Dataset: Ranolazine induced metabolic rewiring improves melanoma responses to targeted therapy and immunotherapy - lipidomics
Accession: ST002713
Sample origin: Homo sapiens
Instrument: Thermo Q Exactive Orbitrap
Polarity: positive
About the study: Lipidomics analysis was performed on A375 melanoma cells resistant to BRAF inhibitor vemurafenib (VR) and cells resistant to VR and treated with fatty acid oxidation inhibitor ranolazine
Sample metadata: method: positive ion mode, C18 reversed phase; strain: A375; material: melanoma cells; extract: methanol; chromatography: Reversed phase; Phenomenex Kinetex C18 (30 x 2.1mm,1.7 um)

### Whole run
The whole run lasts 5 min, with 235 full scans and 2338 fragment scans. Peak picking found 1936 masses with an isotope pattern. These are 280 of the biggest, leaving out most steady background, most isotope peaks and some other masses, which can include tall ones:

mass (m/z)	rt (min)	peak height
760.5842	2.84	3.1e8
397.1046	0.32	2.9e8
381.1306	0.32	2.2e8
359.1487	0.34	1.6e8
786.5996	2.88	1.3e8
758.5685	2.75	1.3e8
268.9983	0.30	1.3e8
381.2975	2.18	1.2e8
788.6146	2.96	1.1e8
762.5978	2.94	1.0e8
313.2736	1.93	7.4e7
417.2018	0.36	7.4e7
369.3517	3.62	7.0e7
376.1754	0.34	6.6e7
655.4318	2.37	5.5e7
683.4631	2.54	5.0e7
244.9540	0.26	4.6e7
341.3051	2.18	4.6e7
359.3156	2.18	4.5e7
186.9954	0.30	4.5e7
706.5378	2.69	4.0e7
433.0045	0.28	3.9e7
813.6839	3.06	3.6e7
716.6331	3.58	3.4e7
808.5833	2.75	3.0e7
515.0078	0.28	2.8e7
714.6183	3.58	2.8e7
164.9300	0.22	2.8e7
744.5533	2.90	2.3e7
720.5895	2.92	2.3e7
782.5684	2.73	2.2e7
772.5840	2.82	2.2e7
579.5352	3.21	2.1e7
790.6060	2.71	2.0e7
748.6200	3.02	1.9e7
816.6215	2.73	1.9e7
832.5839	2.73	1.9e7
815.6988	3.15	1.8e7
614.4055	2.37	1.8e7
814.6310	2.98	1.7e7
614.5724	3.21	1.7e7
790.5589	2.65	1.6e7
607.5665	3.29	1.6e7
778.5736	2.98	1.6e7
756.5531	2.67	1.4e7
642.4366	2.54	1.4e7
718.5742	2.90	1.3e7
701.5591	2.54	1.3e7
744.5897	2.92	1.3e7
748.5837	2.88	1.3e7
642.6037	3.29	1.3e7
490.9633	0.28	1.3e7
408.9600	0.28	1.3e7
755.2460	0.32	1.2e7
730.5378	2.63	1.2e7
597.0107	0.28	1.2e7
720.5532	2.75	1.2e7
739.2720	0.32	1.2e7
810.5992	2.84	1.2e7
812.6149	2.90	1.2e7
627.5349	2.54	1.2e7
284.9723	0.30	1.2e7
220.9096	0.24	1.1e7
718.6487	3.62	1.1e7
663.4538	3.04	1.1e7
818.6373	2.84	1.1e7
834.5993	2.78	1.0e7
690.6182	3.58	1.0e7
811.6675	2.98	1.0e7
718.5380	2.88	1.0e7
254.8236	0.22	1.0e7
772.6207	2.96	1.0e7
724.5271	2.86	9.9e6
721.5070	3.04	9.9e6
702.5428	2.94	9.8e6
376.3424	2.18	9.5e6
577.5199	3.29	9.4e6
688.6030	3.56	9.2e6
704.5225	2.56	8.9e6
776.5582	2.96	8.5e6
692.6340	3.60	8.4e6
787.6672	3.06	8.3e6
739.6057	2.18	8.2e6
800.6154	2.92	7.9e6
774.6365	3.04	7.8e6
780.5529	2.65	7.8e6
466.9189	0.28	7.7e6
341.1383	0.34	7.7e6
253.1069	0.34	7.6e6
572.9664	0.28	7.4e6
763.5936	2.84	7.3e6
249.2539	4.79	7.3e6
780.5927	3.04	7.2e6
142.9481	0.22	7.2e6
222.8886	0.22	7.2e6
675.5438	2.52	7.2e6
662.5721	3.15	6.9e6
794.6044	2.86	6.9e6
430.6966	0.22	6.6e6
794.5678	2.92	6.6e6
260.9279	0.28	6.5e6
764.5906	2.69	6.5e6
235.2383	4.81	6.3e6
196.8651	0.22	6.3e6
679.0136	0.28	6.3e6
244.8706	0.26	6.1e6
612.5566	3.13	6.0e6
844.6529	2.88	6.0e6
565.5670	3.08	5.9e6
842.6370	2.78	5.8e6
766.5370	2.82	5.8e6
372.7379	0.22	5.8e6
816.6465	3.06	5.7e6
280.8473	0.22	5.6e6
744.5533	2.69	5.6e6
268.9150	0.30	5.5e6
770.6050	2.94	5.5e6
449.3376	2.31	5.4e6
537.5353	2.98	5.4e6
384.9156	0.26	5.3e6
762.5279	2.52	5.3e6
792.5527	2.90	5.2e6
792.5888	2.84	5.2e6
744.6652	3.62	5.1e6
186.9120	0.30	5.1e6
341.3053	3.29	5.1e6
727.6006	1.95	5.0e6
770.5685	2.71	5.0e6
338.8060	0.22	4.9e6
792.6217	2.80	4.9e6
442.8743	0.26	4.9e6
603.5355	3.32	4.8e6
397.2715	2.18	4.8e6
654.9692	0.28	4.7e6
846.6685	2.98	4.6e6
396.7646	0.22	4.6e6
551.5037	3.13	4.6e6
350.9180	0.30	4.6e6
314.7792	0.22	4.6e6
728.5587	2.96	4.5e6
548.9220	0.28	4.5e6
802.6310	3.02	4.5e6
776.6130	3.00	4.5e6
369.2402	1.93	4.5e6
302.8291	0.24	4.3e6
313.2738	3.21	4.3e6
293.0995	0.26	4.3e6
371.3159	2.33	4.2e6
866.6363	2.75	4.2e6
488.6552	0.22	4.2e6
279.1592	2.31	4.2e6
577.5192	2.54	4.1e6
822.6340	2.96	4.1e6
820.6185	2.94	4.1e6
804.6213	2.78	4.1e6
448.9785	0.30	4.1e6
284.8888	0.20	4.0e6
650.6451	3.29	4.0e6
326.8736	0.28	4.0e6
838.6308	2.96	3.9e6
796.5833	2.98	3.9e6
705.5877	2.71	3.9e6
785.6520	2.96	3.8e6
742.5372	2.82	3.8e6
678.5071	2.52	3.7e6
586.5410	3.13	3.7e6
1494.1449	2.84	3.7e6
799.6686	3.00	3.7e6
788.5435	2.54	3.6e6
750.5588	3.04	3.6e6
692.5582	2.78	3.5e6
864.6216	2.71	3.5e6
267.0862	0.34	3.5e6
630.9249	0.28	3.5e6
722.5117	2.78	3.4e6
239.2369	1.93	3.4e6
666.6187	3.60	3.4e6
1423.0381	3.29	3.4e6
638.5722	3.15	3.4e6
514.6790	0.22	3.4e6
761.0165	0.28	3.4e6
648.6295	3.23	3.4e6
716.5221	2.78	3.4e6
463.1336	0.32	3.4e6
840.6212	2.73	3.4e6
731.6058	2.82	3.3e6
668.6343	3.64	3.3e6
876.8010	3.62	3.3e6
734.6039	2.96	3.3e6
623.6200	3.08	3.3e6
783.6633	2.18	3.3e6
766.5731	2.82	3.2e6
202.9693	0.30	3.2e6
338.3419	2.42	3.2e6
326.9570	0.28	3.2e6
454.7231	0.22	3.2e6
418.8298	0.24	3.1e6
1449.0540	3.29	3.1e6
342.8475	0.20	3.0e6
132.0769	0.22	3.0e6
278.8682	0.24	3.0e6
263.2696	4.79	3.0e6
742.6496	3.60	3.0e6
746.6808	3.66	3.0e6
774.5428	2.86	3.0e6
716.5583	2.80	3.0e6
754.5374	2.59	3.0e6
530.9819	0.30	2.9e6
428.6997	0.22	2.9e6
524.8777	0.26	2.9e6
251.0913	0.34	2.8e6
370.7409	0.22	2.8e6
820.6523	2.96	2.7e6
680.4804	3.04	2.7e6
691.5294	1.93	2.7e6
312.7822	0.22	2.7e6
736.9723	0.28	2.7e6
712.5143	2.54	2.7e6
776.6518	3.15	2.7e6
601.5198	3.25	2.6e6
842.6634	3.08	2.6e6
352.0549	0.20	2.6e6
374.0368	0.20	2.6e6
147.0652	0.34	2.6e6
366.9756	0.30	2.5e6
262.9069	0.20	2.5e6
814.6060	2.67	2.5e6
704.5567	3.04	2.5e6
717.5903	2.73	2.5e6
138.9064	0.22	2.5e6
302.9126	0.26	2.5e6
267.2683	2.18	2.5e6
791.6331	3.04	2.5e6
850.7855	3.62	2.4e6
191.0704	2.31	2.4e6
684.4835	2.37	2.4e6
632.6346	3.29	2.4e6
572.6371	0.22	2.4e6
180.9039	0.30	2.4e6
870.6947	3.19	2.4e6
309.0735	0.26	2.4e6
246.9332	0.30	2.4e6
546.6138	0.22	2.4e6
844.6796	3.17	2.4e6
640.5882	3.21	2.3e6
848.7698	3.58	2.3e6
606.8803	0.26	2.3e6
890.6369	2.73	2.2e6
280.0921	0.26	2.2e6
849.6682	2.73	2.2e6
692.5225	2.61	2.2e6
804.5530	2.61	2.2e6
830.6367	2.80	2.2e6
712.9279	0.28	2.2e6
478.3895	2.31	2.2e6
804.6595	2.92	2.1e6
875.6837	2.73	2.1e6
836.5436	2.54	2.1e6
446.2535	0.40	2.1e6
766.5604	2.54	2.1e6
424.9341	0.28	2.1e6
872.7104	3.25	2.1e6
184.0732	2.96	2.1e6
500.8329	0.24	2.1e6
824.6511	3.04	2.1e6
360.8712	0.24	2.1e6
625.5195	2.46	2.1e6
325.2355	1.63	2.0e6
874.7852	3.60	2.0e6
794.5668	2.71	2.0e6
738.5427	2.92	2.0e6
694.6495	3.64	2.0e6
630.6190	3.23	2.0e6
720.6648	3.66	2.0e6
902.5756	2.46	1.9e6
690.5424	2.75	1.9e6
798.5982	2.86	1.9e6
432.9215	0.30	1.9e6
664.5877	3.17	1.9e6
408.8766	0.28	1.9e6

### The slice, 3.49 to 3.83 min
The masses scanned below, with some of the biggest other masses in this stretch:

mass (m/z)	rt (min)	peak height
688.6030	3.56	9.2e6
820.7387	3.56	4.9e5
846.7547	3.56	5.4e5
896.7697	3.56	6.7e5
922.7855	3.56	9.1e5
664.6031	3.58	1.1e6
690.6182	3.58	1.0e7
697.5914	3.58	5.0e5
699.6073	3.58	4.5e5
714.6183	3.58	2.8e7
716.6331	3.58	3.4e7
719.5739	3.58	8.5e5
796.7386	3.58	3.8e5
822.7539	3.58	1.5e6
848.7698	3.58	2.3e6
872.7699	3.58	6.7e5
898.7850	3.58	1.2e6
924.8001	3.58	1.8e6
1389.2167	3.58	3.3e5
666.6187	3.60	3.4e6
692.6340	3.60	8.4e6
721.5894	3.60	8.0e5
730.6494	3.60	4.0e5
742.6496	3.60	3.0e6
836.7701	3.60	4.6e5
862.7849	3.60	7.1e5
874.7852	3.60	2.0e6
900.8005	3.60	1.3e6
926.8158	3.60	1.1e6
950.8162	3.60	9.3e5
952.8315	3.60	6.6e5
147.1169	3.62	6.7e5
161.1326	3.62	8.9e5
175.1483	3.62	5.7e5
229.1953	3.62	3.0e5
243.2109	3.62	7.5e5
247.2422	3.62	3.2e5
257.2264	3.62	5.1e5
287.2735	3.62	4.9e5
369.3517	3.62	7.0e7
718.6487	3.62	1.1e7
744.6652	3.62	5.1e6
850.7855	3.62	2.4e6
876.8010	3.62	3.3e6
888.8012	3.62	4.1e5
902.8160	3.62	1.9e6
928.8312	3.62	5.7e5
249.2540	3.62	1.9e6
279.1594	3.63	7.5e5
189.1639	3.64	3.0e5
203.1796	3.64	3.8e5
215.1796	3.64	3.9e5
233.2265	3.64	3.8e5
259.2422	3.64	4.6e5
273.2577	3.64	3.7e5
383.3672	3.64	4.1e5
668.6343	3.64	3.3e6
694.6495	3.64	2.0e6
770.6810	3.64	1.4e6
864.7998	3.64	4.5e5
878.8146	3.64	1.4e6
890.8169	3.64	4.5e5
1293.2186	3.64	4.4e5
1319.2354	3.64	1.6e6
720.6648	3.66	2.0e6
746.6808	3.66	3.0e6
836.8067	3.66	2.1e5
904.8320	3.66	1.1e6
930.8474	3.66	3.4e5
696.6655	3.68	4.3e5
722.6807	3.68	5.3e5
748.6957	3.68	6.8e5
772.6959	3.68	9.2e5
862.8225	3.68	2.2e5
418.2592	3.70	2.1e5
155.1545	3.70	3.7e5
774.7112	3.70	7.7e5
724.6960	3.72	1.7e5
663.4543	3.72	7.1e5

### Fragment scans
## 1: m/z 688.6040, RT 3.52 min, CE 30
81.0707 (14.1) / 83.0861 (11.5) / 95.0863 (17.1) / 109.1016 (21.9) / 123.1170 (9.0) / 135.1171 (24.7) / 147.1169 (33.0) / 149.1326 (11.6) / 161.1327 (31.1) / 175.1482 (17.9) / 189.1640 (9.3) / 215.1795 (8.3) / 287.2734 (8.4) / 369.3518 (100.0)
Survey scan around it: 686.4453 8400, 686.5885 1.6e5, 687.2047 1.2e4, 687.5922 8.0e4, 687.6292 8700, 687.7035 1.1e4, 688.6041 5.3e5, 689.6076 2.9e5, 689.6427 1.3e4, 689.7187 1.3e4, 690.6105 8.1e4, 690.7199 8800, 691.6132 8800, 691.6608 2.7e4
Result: Lipid: CE 20:5 (C47H74O2, [M+NH4]+).
Peaks:
- 189.1640: C14H21+
- 175.1482: C13H19+
- 161.1327: C12H17+
- 149.1326: C11H17+
- 147.1169: C11H15+
- 135.1171: C10H15+
- 123.1170: C9H15+
- 109.1016: C8H13+
- 95.0863: C7H11+
- 83.0861: C6H11+
- 81.0707: C6H9+

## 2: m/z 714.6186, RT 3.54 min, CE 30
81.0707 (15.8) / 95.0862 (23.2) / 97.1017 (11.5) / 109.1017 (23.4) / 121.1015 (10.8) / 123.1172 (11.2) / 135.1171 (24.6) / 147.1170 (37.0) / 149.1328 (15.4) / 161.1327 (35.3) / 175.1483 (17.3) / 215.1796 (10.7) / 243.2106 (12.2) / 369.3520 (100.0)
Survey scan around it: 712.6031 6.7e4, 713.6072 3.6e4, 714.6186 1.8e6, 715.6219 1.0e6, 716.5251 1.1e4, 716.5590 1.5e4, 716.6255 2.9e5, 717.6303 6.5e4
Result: Fragments are those of a cholesteryl ester. Mass fits CE 22:6, C49H76O2, as [M+NH4]+.
Peaks:
- 175.1483: C13H19+
- 161.1327: C12H17+
- 149.1328: C11H17+
- 147.1170: C11H15+
- 135.1171: C10H15+
- 123.1172: C9H15+
- 121.1015: C9H13+
- 109.1017: C8H13+
- 97.1017: C7H13+
- 95.0862: C7H11+
- 81.0707: C6H9+

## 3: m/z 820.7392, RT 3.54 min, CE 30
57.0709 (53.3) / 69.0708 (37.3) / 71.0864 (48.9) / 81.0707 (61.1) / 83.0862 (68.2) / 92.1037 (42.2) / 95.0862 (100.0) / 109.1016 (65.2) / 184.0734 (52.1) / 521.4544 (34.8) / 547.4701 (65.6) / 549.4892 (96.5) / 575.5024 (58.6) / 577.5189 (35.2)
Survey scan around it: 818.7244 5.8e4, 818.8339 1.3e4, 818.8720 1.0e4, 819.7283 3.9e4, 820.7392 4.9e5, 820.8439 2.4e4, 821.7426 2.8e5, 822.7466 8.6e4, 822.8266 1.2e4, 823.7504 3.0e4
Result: Fragments with one fitting formula: 109.1016 C8H13+, 95.0862 C7H11+, 83.0862 C6H11+, 81.0707 C6H9+, 71.0864 C5H11+, 69.0708 C5H9+, 57.0709 C4H9+.

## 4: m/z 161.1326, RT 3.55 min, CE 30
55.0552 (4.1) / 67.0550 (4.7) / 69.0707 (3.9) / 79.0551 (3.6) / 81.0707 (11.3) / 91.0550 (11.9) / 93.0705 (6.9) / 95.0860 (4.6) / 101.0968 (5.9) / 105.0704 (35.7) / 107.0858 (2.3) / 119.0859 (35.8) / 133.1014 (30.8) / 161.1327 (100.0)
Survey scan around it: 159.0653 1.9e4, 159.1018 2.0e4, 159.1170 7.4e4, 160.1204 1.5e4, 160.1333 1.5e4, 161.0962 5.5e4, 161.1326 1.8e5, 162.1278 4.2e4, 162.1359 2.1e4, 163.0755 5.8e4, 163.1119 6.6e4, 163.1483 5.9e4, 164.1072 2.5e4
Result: The ion is C12H17+. Possibly formed in the source.
Peaks:
- 161.1327: C12H17+ precursor
- 133.1014: C10H13+ (loss of C2H4)
- 119.0859: C9H11+ (loss of C3H6)
- 107.0858: C8H11+ (loss of C4H6)
- 105.0704: C8H9+ (loss of C4H8)
- 95.0860: C7H11+ (loss of C5H6)
- 93.0705: C7H9+ (loss of C5H8)
- 91.0550: C7H7+ (loss of C5H10)
- 81.0707: C6H9+ (loss of C6H8)
- 79.0551: C6H7+ (loss of C6H10)
- 69.0707: C5H9+ (loss of C7H8)
- 67.0550: C5H7+ (loss of C7H10)
- 55.0552: C4H7+ (loss of C8H10)

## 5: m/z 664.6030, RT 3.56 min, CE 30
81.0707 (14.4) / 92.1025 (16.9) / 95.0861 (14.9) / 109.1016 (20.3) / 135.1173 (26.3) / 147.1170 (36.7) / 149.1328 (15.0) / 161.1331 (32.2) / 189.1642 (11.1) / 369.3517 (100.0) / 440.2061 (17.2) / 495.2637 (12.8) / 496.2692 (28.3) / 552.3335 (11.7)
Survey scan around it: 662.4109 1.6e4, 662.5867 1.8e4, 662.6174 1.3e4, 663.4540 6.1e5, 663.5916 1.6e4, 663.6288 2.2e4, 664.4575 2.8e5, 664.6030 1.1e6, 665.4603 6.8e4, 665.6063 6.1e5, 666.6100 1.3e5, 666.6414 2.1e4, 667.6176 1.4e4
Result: Lipid: CE 18:3 (C45H74O2, [M+NH4]+). Double-bond position and branching are not determined.
Peaks:
- 189.1642: C14H21+
- 161.1331: C12H17+
- 149.1328: C11H17+
- 147.1170: C11H15+
- 135.1173: C10H15+
- 109.1016: C8H13+
- 95.0861: C7H11+
- 81.0707: C6H9+

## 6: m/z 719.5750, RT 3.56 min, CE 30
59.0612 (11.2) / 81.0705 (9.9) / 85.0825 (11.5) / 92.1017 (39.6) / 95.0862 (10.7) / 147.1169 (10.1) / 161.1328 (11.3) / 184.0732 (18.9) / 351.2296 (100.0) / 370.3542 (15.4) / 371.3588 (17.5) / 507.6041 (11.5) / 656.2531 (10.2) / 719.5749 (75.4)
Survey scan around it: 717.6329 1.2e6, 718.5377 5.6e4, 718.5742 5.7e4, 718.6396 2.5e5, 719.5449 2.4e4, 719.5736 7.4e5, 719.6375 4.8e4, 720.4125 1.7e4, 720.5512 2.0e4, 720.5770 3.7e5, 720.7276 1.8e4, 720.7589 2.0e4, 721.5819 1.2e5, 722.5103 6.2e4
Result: Appears at about the same time as scan 2, and together they fit one molecule, C49H76O2, as [M+NH4]+ there and [M+Na]+ here. That would make the ion C49H76NaO2+.

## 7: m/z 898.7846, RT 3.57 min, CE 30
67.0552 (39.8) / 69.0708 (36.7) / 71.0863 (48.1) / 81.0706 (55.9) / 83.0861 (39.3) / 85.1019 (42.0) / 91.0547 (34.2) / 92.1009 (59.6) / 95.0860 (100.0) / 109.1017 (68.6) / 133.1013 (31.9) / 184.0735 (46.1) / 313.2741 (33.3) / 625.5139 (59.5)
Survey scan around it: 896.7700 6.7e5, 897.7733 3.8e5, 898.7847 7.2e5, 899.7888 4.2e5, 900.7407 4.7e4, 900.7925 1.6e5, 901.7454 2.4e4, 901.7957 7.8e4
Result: Fragments with one fitting formula: 133.1013 C10H13+, 109.1017 C8H13+, 95.0860 C7H11+, 91.0547 C7H7+, 85.1019 C6H13+, 83.0861 C6H11+, 81.0706 C6H9+, 71.0863 C5H11+, 69.0708 C5H9+, 67.0552 C5H7+. Possible markers: 91.0547 (benzyl or tropylium).

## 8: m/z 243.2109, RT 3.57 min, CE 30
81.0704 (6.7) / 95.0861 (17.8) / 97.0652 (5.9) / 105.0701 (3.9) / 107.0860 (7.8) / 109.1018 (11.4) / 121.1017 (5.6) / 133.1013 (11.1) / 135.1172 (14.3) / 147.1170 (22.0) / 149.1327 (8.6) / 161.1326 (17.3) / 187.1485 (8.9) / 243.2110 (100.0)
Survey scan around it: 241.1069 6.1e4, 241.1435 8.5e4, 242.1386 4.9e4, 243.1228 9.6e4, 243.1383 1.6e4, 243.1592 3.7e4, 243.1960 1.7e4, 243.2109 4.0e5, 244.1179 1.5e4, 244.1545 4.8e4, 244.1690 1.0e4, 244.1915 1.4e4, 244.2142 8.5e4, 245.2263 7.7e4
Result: The ion is C18H27+.
Peaks:
- 243.2110: C18H27+ precursor
- 187.1485: C14H19+ (loss of C4H8)
- 161.1326: C12H17+ (loss of C6H10)
- 149.1327: C11H17+ (loss of C7H10)
- 147.1170: C11H15+ (loss of C7H12)
- 135.1172: C10H15+ (loss of C8H12)
- 133.1013: C10H13+ (loss of C8H14)
- 121.1017: C9H13+ (loss of C9H14)
- 109.1018: C8H13+ (loss of C10H14)
- 107.0860: C8H11+ (loss of C10H16)
- 105.0701: C8H9+ (loss of C10H18)
- 95.0861: C7H11+ (loss of C11H16)
- 81.0704: C6H9+ (loss of C12H18)

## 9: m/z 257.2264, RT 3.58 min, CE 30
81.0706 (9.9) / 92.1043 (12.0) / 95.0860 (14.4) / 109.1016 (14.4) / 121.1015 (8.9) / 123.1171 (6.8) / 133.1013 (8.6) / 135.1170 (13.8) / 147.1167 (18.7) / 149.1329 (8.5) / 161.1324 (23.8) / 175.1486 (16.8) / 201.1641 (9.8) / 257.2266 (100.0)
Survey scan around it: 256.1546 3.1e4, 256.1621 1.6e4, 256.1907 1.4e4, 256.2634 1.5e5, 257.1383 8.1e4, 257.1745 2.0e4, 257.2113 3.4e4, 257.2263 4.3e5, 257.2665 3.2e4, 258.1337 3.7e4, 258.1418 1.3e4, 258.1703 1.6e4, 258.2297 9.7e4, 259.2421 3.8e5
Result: The ion is C19H29+.
Peaks:
- 257.2266: C19H29+ precursor
- 201.1641: C15H21+ (loss of C4H8)
- 175.1486: C13H19+ (loss of C6H10)
- 161.1324: C12H17+ (loss of C7H12)
- 149.1329: C11H17+ (loss of C8H12)
- 147.1167: C11H15+ (loss of C8H14)
- 135.1170: C10H15+ (loss of C9H14)
- 133.1013: C10H13+ (loss of C9H16)
- 123.1171: C9H15+ (loss of C10H14)
- 121.1015: C9H13+ (loss of C10H16)
- 109.1016: C8H13+ (loss of C11H16)
- 95.0860: C7H11+ (loss of C12H18)
- 81.0706: C6H9+ (loss of C13H20)
Structure candidates, most likely first:
- Androstane-3,17-diol, CC12CCC3C(CCC4CC(O)CCC43C)C1CCC2O as [M+H-2H2O]+: 0.17
- CC12CCCC1C1CC=C3CC(O)CCC3(C)C1CC2 as [M+H-H2O]+: 0.09
- CC12CCCC=C1CCC1C2CCC2(C)C(O)CCC12 as [M+H-H2O]+: 0.09
- something else: 0.65

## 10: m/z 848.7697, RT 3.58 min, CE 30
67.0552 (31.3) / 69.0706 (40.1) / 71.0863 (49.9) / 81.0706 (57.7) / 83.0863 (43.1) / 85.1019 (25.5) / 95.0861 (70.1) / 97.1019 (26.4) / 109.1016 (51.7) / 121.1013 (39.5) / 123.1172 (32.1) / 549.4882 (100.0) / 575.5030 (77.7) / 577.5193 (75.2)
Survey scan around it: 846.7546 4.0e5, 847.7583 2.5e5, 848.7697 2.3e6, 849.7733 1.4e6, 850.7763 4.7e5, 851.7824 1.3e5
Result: triacylglycerol; TG 50:2; C53H98O6; [M+NH4]+.
Peaks:
- 123.1172: C9H15+
- 121.1013: C9H13+
- 109.1016: C8H13+
- 97.1019: C7H13+
- 95.0861: C7H11+
- 85.1019: C6H13+
- 83.0863: C6H11+
- 81.0706: C6H9+
- 71.0863: C5H11+
- 69.0706: C5H9+
- 67.0552: C5H7+

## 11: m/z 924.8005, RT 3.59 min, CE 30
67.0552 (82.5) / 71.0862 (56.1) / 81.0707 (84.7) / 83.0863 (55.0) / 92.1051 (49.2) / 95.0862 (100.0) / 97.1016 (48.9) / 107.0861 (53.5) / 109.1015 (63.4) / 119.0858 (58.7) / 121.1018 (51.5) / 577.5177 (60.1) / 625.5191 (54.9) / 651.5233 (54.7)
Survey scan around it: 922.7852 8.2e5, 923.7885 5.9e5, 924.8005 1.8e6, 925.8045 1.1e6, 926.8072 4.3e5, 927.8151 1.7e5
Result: The ion is C57H107NNaO6+. Another ion of the same compound would help confirm this.
Peaks:
- 625.5191: C39H70NaO4+
- 577.5177: C35H70NaO4+
- 121.1018: C9H13+
- 119.0858: C9H11+
- 109.1015: C8H13+
- 107.0861: C8H11+
- 97.1016: C7H13+
- 95.0862: C7H11+
- 83.0863: C6H11+
- 81.0707: C6H9+
- 71.0862: C5H11+
- 67.0552: C5H7+

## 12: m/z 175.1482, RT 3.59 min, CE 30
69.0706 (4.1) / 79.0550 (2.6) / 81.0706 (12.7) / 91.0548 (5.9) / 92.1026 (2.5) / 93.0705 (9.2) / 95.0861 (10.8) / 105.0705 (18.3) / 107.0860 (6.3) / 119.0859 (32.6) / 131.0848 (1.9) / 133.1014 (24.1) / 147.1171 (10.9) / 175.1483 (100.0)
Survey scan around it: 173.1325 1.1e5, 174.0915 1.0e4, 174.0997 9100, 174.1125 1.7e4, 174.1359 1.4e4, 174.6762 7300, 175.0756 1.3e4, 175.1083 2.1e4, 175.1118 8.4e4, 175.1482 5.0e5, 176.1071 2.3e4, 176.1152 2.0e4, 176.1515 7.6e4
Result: Appears at about the same time as scan 9, which has this ion among its fragments, so it may be a piece formed before the scan. Going by this scan only: The ion is C13H19+.
Peaks:
- 175.1483: C13H19+ precursor
- 147.1171: C11H15+ (loss of C2H4)
- 133.1014: C10H13+ (loss of C3H6)
- 119.0859: C9H11+ (loss of C4H8)
- 107.0860: C8H11+ (loss of C5H8)
- 105.0705: C8H9+ (loss of C5H10)
- 95.0861: C7H11+ (loss of C6H8)
- 93.0705: C7H9+ (loss of C6H10)
- 91.0548: C7H7+ (loss of C6H12)
- 81.0706: C6H9+ (loss of C7H10)
- 79.0550: C6H7+ (loss of C7H12)
- 69.0706: C5H9+ (loss of C8H10)

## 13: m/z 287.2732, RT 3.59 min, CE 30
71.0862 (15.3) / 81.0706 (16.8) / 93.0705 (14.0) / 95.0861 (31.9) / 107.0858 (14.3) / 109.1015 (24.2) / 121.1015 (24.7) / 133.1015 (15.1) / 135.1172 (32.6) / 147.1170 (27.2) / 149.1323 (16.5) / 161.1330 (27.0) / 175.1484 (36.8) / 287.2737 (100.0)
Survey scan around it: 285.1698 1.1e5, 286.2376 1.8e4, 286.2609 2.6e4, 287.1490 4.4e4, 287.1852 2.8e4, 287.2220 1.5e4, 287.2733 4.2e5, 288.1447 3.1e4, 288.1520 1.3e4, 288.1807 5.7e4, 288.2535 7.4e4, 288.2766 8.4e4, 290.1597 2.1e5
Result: The ion is C21H35+.
Peaks:
- 287.2737: C21H35+ precursor
- 175.1484: C13H19+ (loss of C8H16)
- 161.1330: C12H17+ (loss of C9H18)
- 147.1170: C11H15+ (loss of C10H20)
- 135.1172: C10H15+ (loss of C11H20)
- 133.1015: C10H13+ (loss of C11H22)
- 121.1015: C9H13+ (loss of C12H22)
- 109.1015: C8H13+ (loss of C13H22)
- 107.0858: C8H11+ (loss of C13H24)
- 95.0861: C7H11+ (loss of C14H24)
- 93.0705: C7H9+ (loss of C14H26)
- 81.0706: C6H9+
- 71.0862: C5H11+

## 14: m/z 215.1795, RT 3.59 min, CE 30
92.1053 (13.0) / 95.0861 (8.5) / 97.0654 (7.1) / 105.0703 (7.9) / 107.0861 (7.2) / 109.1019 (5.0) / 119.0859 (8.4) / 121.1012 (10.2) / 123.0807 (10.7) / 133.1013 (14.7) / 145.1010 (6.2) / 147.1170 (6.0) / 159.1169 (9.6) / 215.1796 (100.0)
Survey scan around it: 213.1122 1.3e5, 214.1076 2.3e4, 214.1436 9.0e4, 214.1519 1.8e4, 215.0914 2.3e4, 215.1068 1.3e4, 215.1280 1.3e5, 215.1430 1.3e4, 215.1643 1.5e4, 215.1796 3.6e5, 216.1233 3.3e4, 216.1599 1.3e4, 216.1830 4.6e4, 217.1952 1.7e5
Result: The ion is C16H23+.
Peaks:
- 215.1796: C16H23+ precursor
- 159.1169: C12H15+ (loss of C4H8)
- 147.1170: C11H15+ (loss of C5H8)
- 133.1013: C10H13+ (loss of C6H10)
- 121.1012: C9H13+ (loss of C7H10)
- 119.0859: C9H11+ (loss of C7H12)
- 109.1019: C8H13+ (loss of C8H10)
- 107.0861: C8H11+ (loss of C8H12)
- 105.0703: C8H9+ (loss of C8H14)
- 95.0861: C7H11+ (loss of C9H12)

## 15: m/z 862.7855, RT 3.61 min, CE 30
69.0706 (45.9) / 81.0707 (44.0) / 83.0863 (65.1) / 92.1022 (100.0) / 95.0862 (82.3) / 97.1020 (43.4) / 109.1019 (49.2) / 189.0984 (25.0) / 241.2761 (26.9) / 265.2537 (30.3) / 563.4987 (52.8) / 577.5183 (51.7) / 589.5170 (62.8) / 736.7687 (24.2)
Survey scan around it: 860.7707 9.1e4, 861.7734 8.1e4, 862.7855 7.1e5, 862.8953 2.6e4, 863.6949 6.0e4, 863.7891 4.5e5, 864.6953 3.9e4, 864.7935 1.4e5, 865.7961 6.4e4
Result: The ion is C54H104NO6+. Likely class: Glycerolipids.
Peaks:
- 265.2537: C18H33O+
- 109.1019: C8H13+
- 97.1020: C7H13+
- 95.0862: C7H11+
- 83.0863: C6H11+
- 81.0707: C6H9+
- 69.0706: C5H9+

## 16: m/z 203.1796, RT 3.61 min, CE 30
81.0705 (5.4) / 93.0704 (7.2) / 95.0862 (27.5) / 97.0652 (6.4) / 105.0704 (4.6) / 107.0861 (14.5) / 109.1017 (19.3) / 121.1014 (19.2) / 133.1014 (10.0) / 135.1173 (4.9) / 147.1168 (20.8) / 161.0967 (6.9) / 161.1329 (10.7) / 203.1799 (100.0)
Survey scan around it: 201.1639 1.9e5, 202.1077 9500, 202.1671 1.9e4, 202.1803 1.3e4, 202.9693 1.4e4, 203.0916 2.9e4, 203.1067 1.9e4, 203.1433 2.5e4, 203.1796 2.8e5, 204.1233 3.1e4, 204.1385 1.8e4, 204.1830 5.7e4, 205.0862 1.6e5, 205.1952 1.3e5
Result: The ion is C15H23+.
Peaks:
- 203.1799: C15H23+ precursor
- 161.1329: C12H17+ (loss of C3H6)
- 147.1168: C11H15+ (loss of C4H8)
- 135.1173: C10H15+ (loss of C5H8)
- 133.1014: C10H13+ (loss of C5H10)
- 121.1014: C9H13+ (loss of C6H10)
- 109.1017: C8H13+ (loss of C7H10)
- 107.0861: C8H11+ (loss of C7H12)
- 105.0704: C8H9+ (loss of C7H14)
- 95.0862: C7H11+ (loss of C8H12)
- 93.0704: C7H9+ (loss of C8H14)
- 81.0705: C6H9+ (loss of C9H14)

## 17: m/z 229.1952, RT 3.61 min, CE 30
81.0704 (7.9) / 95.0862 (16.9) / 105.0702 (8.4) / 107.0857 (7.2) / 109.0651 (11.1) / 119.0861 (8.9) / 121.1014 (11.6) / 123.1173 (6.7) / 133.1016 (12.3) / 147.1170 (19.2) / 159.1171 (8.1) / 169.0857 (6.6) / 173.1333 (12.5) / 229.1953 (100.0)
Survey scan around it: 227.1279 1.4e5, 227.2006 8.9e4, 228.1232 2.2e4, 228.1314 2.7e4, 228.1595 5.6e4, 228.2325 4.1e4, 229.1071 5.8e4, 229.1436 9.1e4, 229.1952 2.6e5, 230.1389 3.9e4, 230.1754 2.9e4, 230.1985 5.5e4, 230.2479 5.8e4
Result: The ion is C17H25+.
Peaks:
- 229.1953: C17H25+ precursor
- 173.1333: C13H17+ (loss of C4H8)
- 159.1171: C12H15+ (loss of C5H10)
- 147.1170: C11H15+ (loss of C6H10)
- 133.1016: C10H13+ (loss of C7H12)
- 123.1173: C9H15+ (loss of C8H10)
- 121.1014: C9H13+ (loss of C8H12)
- 119.0861: C9H11+ (loss of C8H14)
- 107.0857: C8H11+ (loss of C9H14)
- 105.0702: C8H9+ (loss of C9H16)
- 95.0862: C7H11+ (loss of C10H14)
- 81.0704: C6H9+ (loss of C11H16)

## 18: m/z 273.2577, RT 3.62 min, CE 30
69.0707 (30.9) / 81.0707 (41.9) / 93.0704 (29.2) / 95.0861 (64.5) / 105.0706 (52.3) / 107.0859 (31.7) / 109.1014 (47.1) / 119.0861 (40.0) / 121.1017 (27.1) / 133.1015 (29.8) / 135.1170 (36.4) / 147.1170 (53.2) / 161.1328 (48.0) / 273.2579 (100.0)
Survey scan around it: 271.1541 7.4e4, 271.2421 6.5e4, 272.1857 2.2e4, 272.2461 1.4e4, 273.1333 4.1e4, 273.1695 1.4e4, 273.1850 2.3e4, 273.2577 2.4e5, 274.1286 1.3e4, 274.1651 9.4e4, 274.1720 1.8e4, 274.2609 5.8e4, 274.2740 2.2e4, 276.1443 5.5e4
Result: The ion is C20H33+.
Peaks:
- 273.2579: C20H33+ precursor
- 161.1328: C12H17+ (loss of C8H16)
- 147.1170: C11H15+ (loss of C9H18)
- 135.1170: C10H15+ (loss of C10H18)
- 133.1015: C10H13+ (loss of C10H20)
- 121.1017: C9H13+ (loss of C11H20)
- 119.0861: C9H11+ (loss of C11H22)
- 109.1014: C8H13+ (loss of C12H20)
- 107.0859: C8H11+ (loss of C12H22)
- 105.0706: C8H9+ (loss of C12H24)
- 95.0861: C7H11+ (loss of C13H22)
- 93.0704: C7H9+ (loss of C13H24)
- 81.0707: C6H9+ (loss of C14H24)
- 69.0707: C5H9+

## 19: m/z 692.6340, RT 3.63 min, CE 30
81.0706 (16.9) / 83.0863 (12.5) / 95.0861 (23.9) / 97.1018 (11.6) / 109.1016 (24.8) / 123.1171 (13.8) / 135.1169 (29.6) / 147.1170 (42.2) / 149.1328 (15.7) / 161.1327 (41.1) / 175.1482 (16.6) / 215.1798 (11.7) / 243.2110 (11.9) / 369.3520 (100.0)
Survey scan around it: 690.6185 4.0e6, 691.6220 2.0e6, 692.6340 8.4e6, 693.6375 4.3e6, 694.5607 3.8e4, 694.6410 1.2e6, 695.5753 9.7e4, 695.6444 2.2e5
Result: Lipid: CE 20:3 (C47H78O2, [M+NH4]+).
Peaks:
- 215.1798: C16H23+
- 175.1482: C13H19+
- 161.1327: C12H17+
- 149.1328: C11H17+
- 147.1170: C11H15+
- 135.1169: C10H15+
- 123.1171: C9H15+
- 109.1016: C8H13+
- 97.1018: C7H13+
- 95.0861: C7H11+
- 83.0863: C6H11+
- 81.0706: C6H9+

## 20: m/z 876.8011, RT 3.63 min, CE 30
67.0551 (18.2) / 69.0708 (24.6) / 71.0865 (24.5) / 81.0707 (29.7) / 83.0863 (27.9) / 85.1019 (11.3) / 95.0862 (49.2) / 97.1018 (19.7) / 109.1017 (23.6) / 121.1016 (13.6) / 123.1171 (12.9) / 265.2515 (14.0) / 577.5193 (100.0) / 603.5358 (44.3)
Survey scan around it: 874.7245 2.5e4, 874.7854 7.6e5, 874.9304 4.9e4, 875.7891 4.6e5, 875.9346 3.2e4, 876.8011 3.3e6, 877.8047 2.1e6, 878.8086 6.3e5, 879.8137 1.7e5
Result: [M+NH4]+ of TG 52:2, C55H102O6 (rule-based lipid annotation).
Peaks:
- 603.5358: C39H71O4+
- 123.1171: C9H15+
- 121.1016: C9H13+
- 109.1017: C8H13+
- 97.1018: C7H13+
- 95.0862: C7H11+
- 85.1019: C6H13+
- 83.0863: C6H11+
- 81.0707: C6H9+
- 71.0865: C5H11+
- 69.0708: C5H9+
- 67.0551: C5H7+

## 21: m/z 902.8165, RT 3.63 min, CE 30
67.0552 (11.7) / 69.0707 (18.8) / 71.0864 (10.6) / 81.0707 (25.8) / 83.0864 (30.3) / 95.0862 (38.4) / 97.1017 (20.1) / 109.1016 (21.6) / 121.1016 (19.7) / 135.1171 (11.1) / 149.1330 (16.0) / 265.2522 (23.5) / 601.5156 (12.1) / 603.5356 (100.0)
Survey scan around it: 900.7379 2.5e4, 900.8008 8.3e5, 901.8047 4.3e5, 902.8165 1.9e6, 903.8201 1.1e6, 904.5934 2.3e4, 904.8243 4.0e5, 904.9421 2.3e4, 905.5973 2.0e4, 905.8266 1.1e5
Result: triacylglycerol; TG 54:3; C57H104O6; [M+NH4]+. Only the total of carbons and double bonds is known.
Peaks:
- 603.5356: C39H71O4+
- 149.1330: C11H17+
- 135.1171: C10H15+
- 121.1016: C9H13+
- 109.1016: C8H13+
- 97.1017: C7H13+
- 95.0862: C7H11+
- 83.0864: C6H11+
- 81.0707: C6H9+
- 71.0864: C5H11+
- 69.0707: C5H9+
- 67.0552: C5H7+

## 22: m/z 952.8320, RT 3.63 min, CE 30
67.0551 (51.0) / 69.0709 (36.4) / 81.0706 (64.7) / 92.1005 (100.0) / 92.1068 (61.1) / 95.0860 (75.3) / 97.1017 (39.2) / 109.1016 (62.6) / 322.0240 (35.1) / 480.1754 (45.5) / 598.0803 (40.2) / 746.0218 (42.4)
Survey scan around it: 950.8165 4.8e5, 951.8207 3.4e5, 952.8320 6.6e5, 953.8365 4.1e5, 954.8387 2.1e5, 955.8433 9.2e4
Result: The ion is C61H110NO6+.
Peaks:
- 109.1016: C8H13+
- 97.1017: C7H13+
- 95.0860: C7H11+
- 81.0706: C6H9+
- 69.0709: C5H9+
- 67.0551: C5H7+

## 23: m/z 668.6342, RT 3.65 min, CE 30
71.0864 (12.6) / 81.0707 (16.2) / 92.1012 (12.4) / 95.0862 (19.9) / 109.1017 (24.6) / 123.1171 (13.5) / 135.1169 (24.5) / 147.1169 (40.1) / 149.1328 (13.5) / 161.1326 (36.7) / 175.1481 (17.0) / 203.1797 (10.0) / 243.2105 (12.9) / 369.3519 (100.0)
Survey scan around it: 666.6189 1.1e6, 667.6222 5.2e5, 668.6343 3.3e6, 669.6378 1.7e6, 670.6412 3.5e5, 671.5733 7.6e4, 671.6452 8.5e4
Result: Lipid: CE 18:1 (C45H78O2, [M+NH4]+).
Peaks:
- 203.1797: C15H23+
- 175.1481: C13H19+
- 161.1326: C12H17+
- 149.1328: C11H17+
- 147.1169: C11H15+
- 135.1169: C10H15+
- 123.1171: C9H15+
- 109.1017: C8H13+
- 95.0862: C7H11+
- 81.0707: C6H9+
- 71.0864: C5H11+

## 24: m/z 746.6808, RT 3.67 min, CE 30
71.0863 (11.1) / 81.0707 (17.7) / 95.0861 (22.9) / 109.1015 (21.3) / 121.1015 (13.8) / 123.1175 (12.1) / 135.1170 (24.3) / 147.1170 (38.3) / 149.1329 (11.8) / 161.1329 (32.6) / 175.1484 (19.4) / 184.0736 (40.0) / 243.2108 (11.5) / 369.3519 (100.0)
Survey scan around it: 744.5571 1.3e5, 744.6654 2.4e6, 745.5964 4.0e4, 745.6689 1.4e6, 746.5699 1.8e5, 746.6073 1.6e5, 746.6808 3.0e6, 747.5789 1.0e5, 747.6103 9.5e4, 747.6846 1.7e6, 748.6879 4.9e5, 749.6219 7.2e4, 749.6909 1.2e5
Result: Level 3: CE 24:4 | C51H84O2 | [M+NH4]+.
Peaks:
- 175.1484: C13H19+
- 161.1329: C12H17+
- 149.1329: C11H17+
- 147.1170: C11H15+
- 135.1170: C10H15+
- 123.1175: C9H15+
- 121.1015: C9H13+
- 109.1015: C8H13+
- 95.0861: C7H11+
- 81.0707: C6H9+
- 71.0863: C5H11+

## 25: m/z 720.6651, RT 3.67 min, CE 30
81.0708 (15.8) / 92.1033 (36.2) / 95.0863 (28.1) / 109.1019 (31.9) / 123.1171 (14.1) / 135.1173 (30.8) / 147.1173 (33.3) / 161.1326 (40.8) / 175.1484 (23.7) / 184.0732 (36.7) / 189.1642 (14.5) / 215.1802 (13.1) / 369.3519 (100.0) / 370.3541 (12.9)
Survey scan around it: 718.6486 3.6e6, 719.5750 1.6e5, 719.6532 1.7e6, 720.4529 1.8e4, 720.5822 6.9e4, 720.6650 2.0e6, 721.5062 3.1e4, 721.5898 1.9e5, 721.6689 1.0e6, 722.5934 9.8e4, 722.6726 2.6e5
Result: CE 22:3, C49H82O2, [M+NH4]+; cholesteryl ester by its class-specific fragments.
Peaks:
- 215.1802: C16H23+
- 189.1642: C14H21+
- 175.1484: C13H19+
- 161.1326: C12H17+
- 147.1173: C11H15+
- 135.1173: C10H15+
- 123.1171: C9H15+
- 109.1019: C8H13+
- 95.0863: C7H11+
- 81.0708: C6H9+

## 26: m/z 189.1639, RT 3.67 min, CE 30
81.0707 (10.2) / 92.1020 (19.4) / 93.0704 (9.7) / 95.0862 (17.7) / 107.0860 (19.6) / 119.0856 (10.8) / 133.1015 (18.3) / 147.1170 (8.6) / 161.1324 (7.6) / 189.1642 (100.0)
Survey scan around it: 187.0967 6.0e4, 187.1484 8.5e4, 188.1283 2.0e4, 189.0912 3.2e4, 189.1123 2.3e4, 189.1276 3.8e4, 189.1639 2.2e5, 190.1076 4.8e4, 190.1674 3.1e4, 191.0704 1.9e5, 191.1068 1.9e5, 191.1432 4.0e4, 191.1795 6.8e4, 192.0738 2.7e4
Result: The ion is C14H21+.
Peaks:
- 189.1642: C14H21+ precursor
- 161.1324: C12H17+ (loss of C2H4)
- 147.1170: C11H15+ (loss of C3H6)
- 133.1015: C10H13+ (loss of C4H8)
- 119.0856: C9H11+ (loss of C5H10)
- 107.0860: C8H11+ (loss of C6H10)
- 95.0862: C7H11+ (loss of C7H10)
- 93.0704: C7H9+ (loss of C7H12)
- 81.0707: C6H9+ (loss of C8H12)

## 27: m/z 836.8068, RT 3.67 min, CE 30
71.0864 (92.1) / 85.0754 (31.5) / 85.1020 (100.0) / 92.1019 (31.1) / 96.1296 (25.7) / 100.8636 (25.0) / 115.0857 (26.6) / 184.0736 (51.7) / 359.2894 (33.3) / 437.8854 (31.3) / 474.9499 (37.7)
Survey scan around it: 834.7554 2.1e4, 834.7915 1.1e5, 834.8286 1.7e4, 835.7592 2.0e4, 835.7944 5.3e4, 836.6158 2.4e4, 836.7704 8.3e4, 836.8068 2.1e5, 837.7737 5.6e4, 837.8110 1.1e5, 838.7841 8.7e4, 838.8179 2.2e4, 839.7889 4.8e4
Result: Fragments with one fitting formula: 85.1020 C6H13+, 71.0864 C5H11+.

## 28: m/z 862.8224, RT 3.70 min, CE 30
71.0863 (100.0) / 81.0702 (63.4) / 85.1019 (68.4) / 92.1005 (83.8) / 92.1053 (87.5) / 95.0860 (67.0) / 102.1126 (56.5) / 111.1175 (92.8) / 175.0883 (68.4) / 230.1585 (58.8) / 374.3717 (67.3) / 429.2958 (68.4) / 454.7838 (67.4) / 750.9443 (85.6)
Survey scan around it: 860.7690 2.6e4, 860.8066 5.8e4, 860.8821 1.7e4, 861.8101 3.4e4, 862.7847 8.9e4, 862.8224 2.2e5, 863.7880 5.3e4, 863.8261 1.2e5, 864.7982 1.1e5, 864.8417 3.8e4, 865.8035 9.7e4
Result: Best ion formula, uncertain: C55H108NO5+. The call may need more than this one scan. Some main peaks are unassigned, so the spectrum may be mixed.

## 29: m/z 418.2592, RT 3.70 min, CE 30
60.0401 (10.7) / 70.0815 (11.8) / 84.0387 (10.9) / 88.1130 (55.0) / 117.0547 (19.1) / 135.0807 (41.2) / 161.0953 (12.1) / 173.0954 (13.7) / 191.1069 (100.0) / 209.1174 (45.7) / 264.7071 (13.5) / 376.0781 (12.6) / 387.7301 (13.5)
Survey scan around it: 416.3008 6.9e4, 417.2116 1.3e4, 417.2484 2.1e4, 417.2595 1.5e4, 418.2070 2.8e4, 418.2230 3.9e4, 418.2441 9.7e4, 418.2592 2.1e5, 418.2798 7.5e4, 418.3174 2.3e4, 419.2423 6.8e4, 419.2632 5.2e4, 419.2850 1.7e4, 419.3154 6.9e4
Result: The ion is C24H36NO5+. Likely class: Benzene and substituted derivatives.
Peaks:
- 209.1174: C12H17O3+
- 191.1069: C12H15O2+
- 135.0807: C9H11O+
- 117.0547: C5H9O3+

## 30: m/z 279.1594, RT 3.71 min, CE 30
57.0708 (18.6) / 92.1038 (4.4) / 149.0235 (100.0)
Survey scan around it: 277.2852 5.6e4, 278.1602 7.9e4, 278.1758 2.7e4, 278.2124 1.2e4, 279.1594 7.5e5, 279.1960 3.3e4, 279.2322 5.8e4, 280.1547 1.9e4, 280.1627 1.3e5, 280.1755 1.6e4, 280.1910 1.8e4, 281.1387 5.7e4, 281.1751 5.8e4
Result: The ion is C16H23O4+. Likely class: Benzene and substituted derivatives.
Peaks:
- 149.0235: C8H5O3+ (loss of C8H18O)
- 57.0708: C4H9+

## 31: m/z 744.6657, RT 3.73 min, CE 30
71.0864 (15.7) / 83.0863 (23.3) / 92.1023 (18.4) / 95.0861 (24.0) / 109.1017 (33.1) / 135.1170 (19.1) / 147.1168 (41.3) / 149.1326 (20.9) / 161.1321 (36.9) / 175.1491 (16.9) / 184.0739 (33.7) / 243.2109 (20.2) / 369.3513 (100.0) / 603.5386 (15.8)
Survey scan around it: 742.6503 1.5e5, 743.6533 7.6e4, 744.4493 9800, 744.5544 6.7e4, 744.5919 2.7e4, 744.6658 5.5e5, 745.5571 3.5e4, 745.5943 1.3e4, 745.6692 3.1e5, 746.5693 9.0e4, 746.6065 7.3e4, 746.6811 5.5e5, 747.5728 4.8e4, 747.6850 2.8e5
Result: [M+NH4]+ of CE 24:5, C51H82O2 (rule-based lipid annotation).
Peaks:
- 603.5386: C42H69NO+•
- 175.1491: C13H19+
- 149.1326: C11H17+
- 147.1168: C11H15+
- 135.1170: C10H15+
- 109.1017: C8H13+
- 95.0861: C7H11+
- 83.0863: C6H11+
- 71.0864: C5H11+

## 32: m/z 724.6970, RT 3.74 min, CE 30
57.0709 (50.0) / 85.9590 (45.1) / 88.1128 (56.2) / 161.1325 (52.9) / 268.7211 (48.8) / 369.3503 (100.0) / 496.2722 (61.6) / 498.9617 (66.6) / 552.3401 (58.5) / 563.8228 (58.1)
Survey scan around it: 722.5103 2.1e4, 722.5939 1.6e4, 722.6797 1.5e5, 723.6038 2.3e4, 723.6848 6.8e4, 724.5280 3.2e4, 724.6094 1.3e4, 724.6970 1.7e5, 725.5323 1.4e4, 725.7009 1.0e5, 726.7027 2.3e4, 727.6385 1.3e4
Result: Best ion formula, uncertain: C49H90NO2+. Some main peaks are unassigned, so the spectrum may be mixed.

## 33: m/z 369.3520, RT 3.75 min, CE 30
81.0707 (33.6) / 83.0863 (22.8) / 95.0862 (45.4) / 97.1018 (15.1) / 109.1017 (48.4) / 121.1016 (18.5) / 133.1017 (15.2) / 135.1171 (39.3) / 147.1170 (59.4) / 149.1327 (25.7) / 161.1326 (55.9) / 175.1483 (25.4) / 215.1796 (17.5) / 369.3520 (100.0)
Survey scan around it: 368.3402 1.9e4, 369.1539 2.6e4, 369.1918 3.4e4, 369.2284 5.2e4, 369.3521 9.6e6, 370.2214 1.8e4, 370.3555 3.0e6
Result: [M+H-2H2O]+ of C27H48O2; a weak lead is 5-beta-cholestan-3-beta,6-beta-diol, CC(C)CCCC(C)C1CCC2C3CC(O)C4CC(O)CCC4(C)C3CCC12C or something close to it. Likely class: Steroids and steroid derivatives.
Peaks:
- 369.3520: C27H45+ precursor
- 175.1483: C13H19+ (loss of C14H26)
- 161.1326: C12H17+
- 149.1327: C11H17+
- 147.1170: C11H15+
- 135.1171: C10H15+
- 133.1017: C10H13+
- 121.1016: C9H13+
- 109.1017: C8H13+
- 97.1018: C7H13+
- 95.0862: C7H11+
- 83.0863: C6H11+
- 81.0707: C6H9+

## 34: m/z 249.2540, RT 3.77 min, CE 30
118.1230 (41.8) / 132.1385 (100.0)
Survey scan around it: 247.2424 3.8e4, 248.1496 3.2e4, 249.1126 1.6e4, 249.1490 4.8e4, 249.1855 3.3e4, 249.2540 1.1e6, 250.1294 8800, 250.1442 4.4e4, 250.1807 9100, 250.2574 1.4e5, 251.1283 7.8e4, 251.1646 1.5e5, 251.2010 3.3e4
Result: Fragments with one fitting formula: 132.1385 C7H18NO+, 118.1230 C6H16NO+.

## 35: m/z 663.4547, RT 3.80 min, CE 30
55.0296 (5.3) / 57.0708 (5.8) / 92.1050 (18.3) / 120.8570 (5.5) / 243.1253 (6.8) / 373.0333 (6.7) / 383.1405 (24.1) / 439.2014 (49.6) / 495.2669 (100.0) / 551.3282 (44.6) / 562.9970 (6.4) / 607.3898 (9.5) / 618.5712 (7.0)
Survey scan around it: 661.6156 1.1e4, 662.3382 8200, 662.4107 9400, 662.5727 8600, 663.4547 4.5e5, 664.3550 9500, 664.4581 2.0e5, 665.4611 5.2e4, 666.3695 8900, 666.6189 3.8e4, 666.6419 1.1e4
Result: The ion is C42H64O4P+. This scan alone may not settle the call.

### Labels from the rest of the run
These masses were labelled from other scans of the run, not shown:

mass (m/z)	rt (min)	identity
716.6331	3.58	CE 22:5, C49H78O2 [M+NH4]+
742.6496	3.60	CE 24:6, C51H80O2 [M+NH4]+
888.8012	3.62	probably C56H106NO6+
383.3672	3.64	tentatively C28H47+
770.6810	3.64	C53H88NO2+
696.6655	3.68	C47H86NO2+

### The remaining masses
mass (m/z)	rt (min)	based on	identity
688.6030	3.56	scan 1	CE 20:5, C47H74O2 [M+NH4]+
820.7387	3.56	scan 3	not assigned
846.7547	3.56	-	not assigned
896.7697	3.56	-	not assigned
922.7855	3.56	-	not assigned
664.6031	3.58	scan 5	CE 18:3, C45H74O2 [M+NH4]+
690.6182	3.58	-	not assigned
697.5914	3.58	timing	probably [M+H]+ of the molecule that gives 714.6183 (CE 22:6)
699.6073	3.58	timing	probably [M+H]+ of the molecule that gives 716.6331 (CE 22:5)
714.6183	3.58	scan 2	CE 22:6, C49H76O2 [M+NH4]+
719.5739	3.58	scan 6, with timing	probably [M+Na]+ of the molecule that gives 714.6183 (CE 22:6)
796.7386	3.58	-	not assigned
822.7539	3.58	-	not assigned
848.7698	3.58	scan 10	TG 50:2, C53H98O6 [M+NH4]+
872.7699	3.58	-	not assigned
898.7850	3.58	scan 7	not assigned
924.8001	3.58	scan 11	probably C57H107NNaO6+
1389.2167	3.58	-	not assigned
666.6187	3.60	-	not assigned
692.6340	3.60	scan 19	CE 20:3, C47H78O2 [M+NH4]+
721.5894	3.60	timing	probably [M+Na]+ of the molecule that gives 716.6331 (CE 22:5)
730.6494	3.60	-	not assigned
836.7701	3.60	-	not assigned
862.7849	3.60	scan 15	C54H104NO6+
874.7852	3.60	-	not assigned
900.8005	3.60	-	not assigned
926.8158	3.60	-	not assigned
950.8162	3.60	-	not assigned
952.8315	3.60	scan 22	C61H110NO6+
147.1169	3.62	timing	probably an in-source fragment of the molecule that gives 369.3517 (tentatively 5-beta-cholestan-3-beta,6-beta-diol or an isomer)
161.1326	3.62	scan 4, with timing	C12H17+, probably an in-source fragment of the molecule that gives 369.3517 (tentatively 5-beta-cholestan-3-beta,6-beta-diol or an isomer)
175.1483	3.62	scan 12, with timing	C13H19+, probably an in-source fragment of the molecule that gives 369.3517 (tentatively 5-beta-cholestan-3-beta,6-beta-diol or an isomer)
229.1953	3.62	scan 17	C17H25+
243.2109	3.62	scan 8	C18H27+
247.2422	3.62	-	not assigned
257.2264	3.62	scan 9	C19H29+
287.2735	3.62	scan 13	C21H35+
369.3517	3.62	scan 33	tentatively 5-beta-cholestan-3-beta,6-beta-diol or an isomer, C27H48O2 [M+H-2H2O]+
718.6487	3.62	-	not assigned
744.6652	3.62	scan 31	CE 24:5, C51H82O2 [M+NH4]+
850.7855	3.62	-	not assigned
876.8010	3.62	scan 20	TG 52:2, C55H102O6 [M+NH4]+
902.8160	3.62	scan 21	TG 54:3, C57H104O6 [M+NH4]+
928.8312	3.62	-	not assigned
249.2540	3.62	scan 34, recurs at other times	not assigned (perhaps background, or a peak's tail)
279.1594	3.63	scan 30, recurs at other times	C16H23O4+ (perhaps background, or a peak's tail)
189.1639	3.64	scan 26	C14H21+
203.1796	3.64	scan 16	C15H23+
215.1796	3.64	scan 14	C16H23+
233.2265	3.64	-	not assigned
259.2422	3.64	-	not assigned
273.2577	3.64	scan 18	C20H33+
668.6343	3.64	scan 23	CE 18:1, C45H78O2 [M+NH4]+
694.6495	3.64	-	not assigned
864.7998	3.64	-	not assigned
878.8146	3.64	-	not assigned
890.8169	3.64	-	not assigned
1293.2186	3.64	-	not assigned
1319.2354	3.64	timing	probably [2M+NH4]+ of the molecule that gives 668.6343 (CE 18:1)
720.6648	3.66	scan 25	CE 22:3, C49H82O2 [M+NH4]+
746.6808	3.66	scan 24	CE 24:4, C51H84O2 [M+NH4]+
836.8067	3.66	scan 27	not assigned
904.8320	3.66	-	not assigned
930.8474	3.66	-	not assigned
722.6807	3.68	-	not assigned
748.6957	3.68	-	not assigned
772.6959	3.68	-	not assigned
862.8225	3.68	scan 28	tentatively C55H108NO5+ (the spectrum may be mixed)
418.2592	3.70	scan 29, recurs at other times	C24H36NO5+ (perhaps background, or a peak's tail)
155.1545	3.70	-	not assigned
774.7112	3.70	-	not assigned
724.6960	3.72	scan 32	tentatively C49H90NO2+ (the spectrum may be mixed)
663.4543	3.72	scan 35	probably C42H64O4P+

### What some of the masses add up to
- At 3.58 min, 3 masses probably come from one molecule, CE 22:6 (C49H76O2): 714.6183 [M+NH4]+, 697.5914 [M+H]+ and 719.5739 [M+Na]+.
- At 3.58 min, 3 masses probably come from one molecule, CE 22:5 (C49H78O2): 716.6331 [M+NH4]+, 699.6073 [M+H]+ and 721.5894 [M+Na]+.
- At 3.62 min, 4 masses probably come from one molecule, tentatively 5-beta-cholestan-3-beta,6-beta-diol or an isomer (C27H48O2): 369.3517 [M+H-2H2O]+, 147.1169 fragment, 161.1326 fragment and 175.1483 fragment.
- At 3.64 min, 2 masses probably come from one molecule, CE 18:1 (C45H78O2): 668.6343 [M+NH4]+ and 1319.2354 [2M+NH4]+.